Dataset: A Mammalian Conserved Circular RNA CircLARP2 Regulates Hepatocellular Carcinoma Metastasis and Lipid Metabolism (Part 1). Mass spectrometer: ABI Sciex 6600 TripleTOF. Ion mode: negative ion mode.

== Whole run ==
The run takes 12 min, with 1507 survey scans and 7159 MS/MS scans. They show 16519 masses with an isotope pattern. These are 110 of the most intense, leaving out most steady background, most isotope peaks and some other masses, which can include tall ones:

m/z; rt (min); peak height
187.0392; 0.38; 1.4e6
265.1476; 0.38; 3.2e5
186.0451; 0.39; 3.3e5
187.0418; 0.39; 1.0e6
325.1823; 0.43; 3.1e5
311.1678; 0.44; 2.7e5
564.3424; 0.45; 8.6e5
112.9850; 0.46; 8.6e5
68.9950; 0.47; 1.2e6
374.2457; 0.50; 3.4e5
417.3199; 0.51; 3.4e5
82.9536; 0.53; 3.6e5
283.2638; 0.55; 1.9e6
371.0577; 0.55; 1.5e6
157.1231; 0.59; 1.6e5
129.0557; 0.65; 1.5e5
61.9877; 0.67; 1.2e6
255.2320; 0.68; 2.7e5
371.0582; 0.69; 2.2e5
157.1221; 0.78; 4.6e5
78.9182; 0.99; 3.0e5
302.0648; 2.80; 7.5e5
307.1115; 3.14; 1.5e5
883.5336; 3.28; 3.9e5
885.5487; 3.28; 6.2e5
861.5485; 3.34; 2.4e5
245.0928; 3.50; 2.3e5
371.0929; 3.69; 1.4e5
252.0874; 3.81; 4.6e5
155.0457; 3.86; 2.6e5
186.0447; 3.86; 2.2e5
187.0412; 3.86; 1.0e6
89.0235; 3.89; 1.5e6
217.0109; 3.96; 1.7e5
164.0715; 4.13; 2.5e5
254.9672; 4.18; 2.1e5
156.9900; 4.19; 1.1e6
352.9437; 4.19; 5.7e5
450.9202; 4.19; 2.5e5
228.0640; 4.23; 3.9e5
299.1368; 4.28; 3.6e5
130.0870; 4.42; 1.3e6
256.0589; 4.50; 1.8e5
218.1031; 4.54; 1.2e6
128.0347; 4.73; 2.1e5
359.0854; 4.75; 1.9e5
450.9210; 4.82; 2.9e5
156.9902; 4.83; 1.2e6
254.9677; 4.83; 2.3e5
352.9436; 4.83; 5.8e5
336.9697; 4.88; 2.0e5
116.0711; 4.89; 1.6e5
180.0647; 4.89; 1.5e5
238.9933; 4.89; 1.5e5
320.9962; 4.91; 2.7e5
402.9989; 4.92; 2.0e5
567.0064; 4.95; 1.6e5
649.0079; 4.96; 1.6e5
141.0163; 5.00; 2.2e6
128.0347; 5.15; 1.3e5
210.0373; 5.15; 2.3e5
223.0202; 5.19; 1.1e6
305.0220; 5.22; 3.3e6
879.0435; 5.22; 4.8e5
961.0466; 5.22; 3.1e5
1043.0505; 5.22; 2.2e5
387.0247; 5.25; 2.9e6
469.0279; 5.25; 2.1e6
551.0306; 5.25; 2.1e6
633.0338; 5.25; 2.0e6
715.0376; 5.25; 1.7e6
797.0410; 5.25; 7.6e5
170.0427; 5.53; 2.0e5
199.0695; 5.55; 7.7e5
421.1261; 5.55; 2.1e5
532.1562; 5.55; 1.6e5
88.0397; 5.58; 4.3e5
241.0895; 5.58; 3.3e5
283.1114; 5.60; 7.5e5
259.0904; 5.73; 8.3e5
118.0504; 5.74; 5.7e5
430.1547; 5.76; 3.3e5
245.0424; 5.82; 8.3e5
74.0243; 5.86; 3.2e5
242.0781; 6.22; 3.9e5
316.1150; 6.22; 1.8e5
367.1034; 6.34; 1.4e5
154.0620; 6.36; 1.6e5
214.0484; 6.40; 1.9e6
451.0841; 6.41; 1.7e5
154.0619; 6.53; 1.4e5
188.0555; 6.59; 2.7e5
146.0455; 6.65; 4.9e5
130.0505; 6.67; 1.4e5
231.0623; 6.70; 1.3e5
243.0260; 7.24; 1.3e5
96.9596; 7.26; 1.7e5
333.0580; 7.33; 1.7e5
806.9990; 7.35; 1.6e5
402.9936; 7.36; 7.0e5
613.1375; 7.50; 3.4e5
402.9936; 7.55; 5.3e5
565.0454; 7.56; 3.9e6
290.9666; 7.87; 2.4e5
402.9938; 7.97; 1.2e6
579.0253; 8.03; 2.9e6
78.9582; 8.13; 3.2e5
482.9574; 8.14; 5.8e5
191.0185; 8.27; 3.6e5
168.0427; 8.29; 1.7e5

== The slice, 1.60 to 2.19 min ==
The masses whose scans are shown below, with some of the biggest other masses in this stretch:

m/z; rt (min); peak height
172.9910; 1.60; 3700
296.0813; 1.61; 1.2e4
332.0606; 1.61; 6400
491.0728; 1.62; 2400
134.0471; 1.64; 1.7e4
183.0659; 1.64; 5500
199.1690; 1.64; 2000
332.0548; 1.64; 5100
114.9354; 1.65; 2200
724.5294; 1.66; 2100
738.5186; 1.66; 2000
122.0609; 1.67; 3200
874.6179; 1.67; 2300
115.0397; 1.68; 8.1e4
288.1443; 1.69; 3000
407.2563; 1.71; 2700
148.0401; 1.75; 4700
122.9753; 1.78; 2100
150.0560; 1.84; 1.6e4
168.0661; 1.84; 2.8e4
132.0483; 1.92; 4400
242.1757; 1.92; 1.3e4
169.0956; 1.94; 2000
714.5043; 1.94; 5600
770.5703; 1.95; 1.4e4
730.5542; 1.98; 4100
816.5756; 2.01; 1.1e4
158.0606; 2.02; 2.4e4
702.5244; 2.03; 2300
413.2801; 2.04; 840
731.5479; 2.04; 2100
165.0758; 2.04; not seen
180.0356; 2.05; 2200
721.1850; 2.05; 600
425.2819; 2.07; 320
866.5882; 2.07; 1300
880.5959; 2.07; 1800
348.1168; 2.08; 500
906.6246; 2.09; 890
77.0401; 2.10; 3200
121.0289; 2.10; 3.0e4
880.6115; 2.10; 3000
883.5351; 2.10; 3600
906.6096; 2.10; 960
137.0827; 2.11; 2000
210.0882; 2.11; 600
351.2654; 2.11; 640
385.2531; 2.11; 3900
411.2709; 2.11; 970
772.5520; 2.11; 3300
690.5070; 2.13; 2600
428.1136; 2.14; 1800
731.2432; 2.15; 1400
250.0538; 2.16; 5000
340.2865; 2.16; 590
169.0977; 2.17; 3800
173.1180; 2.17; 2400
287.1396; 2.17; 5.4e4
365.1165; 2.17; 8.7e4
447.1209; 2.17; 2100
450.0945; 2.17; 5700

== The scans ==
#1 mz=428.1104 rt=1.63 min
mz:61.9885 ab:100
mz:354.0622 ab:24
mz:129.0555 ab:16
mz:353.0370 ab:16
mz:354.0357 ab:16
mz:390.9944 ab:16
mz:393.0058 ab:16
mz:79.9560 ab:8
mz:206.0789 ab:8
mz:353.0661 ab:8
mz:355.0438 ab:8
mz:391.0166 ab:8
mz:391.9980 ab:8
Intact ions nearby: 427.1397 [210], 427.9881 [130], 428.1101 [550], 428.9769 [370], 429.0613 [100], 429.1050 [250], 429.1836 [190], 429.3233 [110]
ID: Ranked ion formulas (unconfirmed): C20H18N3O8- 0.10.

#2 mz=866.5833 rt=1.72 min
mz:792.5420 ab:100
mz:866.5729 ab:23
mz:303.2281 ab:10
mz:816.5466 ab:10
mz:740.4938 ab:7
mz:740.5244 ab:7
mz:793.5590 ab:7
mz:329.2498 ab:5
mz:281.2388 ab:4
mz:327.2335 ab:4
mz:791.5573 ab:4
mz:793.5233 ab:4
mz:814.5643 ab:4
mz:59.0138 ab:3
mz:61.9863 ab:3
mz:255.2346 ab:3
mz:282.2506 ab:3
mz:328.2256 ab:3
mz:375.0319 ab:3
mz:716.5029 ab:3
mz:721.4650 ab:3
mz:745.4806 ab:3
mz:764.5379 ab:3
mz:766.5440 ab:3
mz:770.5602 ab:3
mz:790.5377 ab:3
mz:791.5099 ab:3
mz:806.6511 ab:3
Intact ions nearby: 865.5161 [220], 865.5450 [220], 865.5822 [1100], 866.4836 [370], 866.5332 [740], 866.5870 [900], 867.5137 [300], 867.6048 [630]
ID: Best ion formula, uncertain: C48H85NO10P-. A better scan would help confirm this. Much of the strong signal is not assigned to this ion. The spectrum may be mixed.

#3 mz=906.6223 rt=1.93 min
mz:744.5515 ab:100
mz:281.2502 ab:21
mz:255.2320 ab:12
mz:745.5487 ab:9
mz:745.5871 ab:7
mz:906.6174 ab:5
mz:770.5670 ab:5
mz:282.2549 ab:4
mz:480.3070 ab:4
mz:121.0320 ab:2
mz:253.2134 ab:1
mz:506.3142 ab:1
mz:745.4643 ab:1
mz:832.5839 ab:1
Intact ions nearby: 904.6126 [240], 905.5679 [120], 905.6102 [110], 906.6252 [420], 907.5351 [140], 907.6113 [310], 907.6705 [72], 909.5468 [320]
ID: Best ion formula, uncertain: C51H89NO10P-. A better scan would help confirm this.

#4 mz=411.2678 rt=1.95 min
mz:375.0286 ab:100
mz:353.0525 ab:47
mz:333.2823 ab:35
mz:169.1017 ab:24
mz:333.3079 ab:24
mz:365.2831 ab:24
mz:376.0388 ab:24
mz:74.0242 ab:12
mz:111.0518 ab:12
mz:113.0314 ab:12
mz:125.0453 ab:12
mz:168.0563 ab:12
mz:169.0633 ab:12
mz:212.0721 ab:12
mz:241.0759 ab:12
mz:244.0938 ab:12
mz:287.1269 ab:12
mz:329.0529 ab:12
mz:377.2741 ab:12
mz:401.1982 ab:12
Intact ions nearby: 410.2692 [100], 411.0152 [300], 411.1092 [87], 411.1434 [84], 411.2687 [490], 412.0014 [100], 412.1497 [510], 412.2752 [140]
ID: Fragments with one fitting formula: 169.1017 C13H13-, 74.0242 C2H4NO2-. The spectrum may be mixed.

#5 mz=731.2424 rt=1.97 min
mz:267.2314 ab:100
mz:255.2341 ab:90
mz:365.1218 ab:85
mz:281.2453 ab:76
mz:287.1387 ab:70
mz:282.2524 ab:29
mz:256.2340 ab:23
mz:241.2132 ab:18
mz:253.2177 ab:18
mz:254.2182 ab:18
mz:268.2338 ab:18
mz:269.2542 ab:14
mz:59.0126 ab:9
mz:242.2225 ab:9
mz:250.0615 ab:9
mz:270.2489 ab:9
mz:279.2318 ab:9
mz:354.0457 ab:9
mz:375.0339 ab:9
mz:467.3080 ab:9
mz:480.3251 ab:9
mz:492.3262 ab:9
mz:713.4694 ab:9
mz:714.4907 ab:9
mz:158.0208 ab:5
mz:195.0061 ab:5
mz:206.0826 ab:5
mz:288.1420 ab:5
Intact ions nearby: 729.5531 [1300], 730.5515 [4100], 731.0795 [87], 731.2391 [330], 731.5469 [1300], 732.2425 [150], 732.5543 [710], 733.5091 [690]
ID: Ranked ion formulas (unconfirmed): C37H41N4O8P2- 0.13. Fragments with one fitting formula: 59.0126 C2H3O2-. The spectrum may be mixed.

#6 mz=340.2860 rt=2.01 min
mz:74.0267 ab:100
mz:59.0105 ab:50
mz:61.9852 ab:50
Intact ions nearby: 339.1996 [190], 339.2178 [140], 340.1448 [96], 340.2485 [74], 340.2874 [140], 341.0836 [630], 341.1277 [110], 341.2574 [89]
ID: Ion formula C20H38NO3-; adduct and structure open. A better scan would help confirm this. Much of the strong signal is not assigned to this ion. The spectrum may be mixed.

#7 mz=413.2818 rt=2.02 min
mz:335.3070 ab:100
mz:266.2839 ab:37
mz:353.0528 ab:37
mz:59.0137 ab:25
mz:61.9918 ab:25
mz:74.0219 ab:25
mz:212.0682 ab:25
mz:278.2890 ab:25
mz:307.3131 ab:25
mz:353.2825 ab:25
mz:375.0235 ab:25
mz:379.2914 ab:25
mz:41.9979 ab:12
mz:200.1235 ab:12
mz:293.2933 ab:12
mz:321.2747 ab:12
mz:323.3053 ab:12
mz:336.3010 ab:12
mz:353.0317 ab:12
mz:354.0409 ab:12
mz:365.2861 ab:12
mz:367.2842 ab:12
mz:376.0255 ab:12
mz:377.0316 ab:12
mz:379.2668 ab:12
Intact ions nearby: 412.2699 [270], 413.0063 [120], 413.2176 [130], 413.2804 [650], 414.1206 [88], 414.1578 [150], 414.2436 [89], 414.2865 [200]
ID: Mass differences fit H2S to 379.2914. Fragments with one fitting formula: 59.0137 C2H3O2-.

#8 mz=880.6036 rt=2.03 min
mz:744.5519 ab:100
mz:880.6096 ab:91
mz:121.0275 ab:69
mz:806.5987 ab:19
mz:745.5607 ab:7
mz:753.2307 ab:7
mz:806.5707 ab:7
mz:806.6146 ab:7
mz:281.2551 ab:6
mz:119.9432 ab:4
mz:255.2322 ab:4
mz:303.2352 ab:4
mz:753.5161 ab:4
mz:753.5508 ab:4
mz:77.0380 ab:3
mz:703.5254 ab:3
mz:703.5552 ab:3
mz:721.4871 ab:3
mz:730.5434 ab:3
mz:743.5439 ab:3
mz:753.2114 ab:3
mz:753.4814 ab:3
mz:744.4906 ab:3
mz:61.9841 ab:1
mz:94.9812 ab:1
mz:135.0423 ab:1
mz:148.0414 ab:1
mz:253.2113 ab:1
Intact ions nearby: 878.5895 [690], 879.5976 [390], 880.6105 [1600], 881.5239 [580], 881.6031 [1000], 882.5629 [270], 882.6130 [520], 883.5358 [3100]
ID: A weak lead: PC 40:5, C48H86NO8P, [M+HCOO]-. A better scan would help confirm this.

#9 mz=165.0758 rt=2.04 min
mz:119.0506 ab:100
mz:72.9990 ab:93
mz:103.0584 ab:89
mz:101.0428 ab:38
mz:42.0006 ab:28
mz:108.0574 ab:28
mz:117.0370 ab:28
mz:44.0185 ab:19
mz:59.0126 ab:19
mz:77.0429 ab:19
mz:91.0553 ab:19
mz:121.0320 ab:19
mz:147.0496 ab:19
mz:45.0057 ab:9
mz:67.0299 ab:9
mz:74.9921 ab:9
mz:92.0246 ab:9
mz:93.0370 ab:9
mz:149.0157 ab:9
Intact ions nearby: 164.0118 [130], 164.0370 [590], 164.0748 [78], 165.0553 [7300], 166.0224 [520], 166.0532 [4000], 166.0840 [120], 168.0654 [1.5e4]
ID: Fragments with one fitting formula: 91.0553 C7H7-, 67.0299 C3H3N2-, 59.0126 C2H3O2-.

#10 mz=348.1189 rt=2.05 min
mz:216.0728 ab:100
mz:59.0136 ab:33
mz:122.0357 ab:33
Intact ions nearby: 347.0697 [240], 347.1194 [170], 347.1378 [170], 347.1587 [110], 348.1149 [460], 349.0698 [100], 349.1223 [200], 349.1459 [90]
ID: Best ion formula, uncertain: C16H18N3O6-. A better scan would help confirm this.

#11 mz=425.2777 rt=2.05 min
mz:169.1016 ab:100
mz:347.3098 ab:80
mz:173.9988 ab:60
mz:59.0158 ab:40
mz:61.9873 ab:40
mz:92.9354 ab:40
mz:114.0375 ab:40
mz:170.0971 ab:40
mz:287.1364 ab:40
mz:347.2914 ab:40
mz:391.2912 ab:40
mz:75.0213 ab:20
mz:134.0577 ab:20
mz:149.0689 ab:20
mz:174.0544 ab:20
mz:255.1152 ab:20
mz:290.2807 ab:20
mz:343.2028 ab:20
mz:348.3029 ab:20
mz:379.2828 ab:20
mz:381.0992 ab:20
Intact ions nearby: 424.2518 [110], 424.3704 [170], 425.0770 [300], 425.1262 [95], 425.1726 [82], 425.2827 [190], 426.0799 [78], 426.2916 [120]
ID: Mass differences fit H2S to 391.2912. Fragments with one fitting formula: 170.0971 C12H12N-, 169.1016 C13H13-.

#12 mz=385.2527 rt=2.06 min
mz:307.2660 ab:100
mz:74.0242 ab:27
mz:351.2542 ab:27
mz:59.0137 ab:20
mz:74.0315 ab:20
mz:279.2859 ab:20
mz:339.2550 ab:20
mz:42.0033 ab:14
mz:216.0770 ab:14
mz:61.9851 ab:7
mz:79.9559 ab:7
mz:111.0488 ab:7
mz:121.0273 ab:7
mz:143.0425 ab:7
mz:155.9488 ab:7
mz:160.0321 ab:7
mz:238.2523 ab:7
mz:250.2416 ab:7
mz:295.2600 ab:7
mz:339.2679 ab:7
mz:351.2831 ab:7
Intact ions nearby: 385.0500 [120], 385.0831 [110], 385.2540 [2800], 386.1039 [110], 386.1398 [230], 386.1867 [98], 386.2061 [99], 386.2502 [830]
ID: Ion formula C20H37N2O3S-; adduct and structure open. A better scan would help confirm this.

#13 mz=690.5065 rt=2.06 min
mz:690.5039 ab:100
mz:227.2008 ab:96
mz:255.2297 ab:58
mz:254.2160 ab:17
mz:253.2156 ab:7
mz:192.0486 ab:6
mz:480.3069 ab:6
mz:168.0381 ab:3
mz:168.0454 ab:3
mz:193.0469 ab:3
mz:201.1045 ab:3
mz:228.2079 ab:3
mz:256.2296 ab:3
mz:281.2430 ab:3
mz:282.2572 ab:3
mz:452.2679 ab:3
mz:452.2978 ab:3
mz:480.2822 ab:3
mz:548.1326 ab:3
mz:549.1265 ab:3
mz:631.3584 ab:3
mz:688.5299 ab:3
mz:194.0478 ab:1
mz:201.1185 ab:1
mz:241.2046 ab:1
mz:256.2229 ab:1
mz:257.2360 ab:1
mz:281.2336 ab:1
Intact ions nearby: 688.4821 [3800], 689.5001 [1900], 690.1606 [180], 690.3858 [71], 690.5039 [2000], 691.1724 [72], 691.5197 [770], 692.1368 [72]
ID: Ion formula C37H73NO8P-; adduct and structure open. Likely class: Glycerophospholipids.

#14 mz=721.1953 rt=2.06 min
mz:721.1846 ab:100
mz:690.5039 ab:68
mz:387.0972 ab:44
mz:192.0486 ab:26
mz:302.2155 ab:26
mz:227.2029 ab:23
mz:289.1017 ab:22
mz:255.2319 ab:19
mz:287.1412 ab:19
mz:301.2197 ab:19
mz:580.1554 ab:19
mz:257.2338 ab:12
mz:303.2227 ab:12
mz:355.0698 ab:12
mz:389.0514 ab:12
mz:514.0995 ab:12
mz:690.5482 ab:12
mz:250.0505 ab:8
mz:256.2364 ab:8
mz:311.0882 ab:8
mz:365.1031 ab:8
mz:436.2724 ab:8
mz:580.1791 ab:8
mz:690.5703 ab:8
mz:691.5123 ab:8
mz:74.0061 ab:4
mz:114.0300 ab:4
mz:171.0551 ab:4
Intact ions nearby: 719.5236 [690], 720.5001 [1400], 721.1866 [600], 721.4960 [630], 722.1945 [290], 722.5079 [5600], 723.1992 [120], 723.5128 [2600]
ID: Best ion formula, uncertain: C30H34BrN12O5-. A better scan would help confirm this.
Possible structures for C30H35BrN12O5 [M-H]- (probability): Brostallicin, C=C(Br)C(=O)Nc1cc(C(=O)Nc2cc(C(=O)Nc3cc(C(=O)Nc4cc(C(=O)NCCNC(=N)N)n(C)c4)n(C)c3)n(C)c2)n(C)c1: 18% | other: 82%

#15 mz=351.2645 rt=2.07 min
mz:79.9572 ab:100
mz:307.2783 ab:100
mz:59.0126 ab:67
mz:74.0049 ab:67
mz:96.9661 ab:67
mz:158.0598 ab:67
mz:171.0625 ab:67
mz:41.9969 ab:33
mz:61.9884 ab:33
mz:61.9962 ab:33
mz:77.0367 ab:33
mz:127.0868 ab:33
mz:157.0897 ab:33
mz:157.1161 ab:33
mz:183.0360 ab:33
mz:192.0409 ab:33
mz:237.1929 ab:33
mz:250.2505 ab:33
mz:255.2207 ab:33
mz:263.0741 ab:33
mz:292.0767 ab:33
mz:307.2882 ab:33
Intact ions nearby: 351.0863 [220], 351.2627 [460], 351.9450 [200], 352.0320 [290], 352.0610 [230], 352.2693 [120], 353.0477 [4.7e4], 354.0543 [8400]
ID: Best ion formula, uncertain: C20H35N2O3-. Possibly formed in the source. The spectrum may be mixed.

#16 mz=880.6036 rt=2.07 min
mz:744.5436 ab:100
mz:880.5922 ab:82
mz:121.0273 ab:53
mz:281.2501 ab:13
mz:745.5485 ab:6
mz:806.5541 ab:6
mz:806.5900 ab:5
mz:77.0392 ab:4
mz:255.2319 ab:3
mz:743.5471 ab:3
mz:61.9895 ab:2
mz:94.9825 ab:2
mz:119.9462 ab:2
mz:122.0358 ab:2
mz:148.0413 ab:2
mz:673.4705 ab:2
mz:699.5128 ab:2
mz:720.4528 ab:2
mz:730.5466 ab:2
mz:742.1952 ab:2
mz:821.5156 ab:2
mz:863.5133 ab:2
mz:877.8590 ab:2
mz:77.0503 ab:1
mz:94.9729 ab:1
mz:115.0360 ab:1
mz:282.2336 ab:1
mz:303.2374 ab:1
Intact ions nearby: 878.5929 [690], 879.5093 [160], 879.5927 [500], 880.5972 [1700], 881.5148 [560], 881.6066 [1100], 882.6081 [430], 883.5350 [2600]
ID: A weak lead: PC 40:5, C48H86NO8P, [M+HCOO]-. A better scan would help confirm this.

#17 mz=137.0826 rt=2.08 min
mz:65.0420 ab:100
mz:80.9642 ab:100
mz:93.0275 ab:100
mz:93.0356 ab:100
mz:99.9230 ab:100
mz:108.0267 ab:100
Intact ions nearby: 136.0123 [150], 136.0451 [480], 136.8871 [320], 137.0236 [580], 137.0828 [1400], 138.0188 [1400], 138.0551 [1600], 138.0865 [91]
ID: Ion formula C6H9N4-; adduct and structure open. A better scan would help confirm this. Much of the strong signal is not assigned to this ion.

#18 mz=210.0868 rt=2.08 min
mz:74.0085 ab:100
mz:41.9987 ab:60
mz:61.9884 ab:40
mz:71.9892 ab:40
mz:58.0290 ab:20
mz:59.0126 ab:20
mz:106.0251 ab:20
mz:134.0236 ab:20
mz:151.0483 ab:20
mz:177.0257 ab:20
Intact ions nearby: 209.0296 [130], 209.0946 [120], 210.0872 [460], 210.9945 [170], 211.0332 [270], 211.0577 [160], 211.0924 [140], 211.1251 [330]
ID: Fragments with one fitting formula: 59.0126 C2H3O2-, 58.0290 C2H4NO-.

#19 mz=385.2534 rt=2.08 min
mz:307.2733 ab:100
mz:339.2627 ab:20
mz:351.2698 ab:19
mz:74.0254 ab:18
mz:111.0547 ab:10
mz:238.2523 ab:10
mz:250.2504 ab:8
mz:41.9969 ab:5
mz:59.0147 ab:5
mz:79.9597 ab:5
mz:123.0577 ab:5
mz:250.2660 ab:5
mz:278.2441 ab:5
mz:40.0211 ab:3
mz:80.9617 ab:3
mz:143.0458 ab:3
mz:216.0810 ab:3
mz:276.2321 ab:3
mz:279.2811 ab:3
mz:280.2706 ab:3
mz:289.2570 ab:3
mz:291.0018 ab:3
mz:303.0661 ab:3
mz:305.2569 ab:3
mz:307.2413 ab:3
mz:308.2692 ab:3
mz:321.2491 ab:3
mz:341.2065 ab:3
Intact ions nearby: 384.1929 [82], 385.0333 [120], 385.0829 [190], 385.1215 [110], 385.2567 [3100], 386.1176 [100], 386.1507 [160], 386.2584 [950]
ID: C20H37N2O3S-; most likely C20H38N2O3S as [M-H]-. No structure assigned. Likely class: Carboxylic acids and derivatives. A better scan would help confirm this.

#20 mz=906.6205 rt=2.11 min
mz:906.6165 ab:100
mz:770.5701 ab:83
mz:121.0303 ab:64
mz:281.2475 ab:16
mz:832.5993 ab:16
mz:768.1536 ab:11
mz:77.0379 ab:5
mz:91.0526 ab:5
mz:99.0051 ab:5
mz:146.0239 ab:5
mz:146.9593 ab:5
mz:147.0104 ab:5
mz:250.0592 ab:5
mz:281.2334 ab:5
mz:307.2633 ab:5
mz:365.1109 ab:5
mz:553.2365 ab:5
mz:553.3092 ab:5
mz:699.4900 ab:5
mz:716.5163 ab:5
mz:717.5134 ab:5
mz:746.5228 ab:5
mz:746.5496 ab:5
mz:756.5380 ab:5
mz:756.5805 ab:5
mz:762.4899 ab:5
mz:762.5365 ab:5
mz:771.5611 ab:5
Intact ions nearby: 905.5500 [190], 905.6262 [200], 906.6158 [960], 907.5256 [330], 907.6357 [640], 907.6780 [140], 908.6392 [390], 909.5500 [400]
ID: A weak lead: PC 42:6, C50H88NO8P, [M+HCOO]-. A better scan would help confirm this.

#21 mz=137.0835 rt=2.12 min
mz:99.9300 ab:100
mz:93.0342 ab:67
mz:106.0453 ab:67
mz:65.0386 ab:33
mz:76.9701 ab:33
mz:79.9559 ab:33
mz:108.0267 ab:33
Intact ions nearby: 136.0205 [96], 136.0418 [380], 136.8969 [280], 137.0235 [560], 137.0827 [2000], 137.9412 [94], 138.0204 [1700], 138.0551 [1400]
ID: Best ion formula, uncertain: C6H9N4-. Much of the strong signal is not assigned to this ion.

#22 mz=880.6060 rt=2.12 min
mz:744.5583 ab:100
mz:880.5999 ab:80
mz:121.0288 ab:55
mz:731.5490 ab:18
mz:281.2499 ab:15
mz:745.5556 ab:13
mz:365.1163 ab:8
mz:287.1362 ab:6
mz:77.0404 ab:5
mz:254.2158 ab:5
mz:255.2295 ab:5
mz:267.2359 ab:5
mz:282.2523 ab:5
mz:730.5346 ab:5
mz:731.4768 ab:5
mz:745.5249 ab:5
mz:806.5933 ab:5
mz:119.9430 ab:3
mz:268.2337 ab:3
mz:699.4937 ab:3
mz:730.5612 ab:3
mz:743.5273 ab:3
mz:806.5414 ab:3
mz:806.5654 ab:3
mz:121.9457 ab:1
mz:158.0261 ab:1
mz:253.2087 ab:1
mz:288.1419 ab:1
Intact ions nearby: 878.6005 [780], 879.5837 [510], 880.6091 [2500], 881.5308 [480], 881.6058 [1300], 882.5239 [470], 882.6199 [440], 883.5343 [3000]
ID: Best ion formula, uncertain: C49H87NO10P-.

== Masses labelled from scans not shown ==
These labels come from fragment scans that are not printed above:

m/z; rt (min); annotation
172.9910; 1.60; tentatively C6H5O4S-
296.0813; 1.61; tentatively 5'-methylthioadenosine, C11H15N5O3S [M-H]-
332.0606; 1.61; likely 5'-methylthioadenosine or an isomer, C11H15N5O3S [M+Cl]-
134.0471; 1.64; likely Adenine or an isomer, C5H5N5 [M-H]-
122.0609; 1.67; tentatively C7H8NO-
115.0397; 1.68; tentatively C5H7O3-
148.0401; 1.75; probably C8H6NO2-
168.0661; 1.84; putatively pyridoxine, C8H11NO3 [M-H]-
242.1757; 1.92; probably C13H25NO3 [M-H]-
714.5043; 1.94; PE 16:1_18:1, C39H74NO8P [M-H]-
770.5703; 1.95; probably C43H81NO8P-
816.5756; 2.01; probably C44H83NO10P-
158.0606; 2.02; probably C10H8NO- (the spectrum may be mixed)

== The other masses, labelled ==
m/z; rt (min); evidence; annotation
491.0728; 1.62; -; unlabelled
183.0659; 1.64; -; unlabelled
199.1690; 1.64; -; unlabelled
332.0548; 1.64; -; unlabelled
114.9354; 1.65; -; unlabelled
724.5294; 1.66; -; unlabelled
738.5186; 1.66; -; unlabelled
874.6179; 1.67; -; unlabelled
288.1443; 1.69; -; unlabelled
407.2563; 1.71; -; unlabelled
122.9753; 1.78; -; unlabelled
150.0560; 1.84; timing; probably [M-H-H2O]- of the molecule that gives 168.0661 (putatively pyridoxine)
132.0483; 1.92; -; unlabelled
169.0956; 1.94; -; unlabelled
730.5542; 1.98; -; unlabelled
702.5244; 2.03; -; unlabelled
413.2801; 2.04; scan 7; unlabelled
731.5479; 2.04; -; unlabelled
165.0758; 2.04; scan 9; unlabelled
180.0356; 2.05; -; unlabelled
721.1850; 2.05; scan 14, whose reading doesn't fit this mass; unlabelled
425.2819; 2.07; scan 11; unlabelled
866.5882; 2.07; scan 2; tentatively C48H85NO10P- (the spectrum may be mixed)
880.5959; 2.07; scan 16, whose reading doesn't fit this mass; unlabelled
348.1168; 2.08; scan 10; tentatively C16H18N3O6-
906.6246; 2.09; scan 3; tentatively C51H89NO10P-
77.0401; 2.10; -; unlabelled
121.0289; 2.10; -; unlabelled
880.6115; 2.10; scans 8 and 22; tentatively PC 40:5, C48H86NO8P [M+HCOO]-
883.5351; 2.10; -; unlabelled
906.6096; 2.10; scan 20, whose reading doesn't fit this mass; unlabelled
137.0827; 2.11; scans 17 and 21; probably C6H9N4- (the spectrum may be mixed)
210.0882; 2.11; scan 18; unlabelled
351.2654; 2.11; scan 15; tentatively C20H35N2O3- (the spectrum may be mixed)
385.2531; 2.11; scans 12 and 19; probably C20H38N2O3S [M-H]-
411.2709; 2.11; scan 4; unlabelled
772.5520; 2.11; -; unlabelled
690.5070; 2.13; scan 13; C37H73NO8P-
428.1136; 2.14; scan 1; unlabelled
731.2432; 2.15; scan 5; unlabelled
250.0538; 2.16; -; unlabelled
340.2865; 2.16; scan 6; probably C20H38NO3- (the spectrum may be mixed)
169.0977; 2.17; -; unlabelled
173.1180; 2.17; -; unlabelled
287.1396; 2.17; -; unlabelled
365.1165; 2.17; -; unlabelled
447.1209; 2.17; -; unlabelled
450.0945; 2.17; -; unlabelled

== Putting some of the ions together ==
- At 1.84 min, 2 masses probably come from one molecule, putatively pyridoxine (C8H11NO3): 168.0661 [M-H]- and 150.0560 [M-H-H2O]-.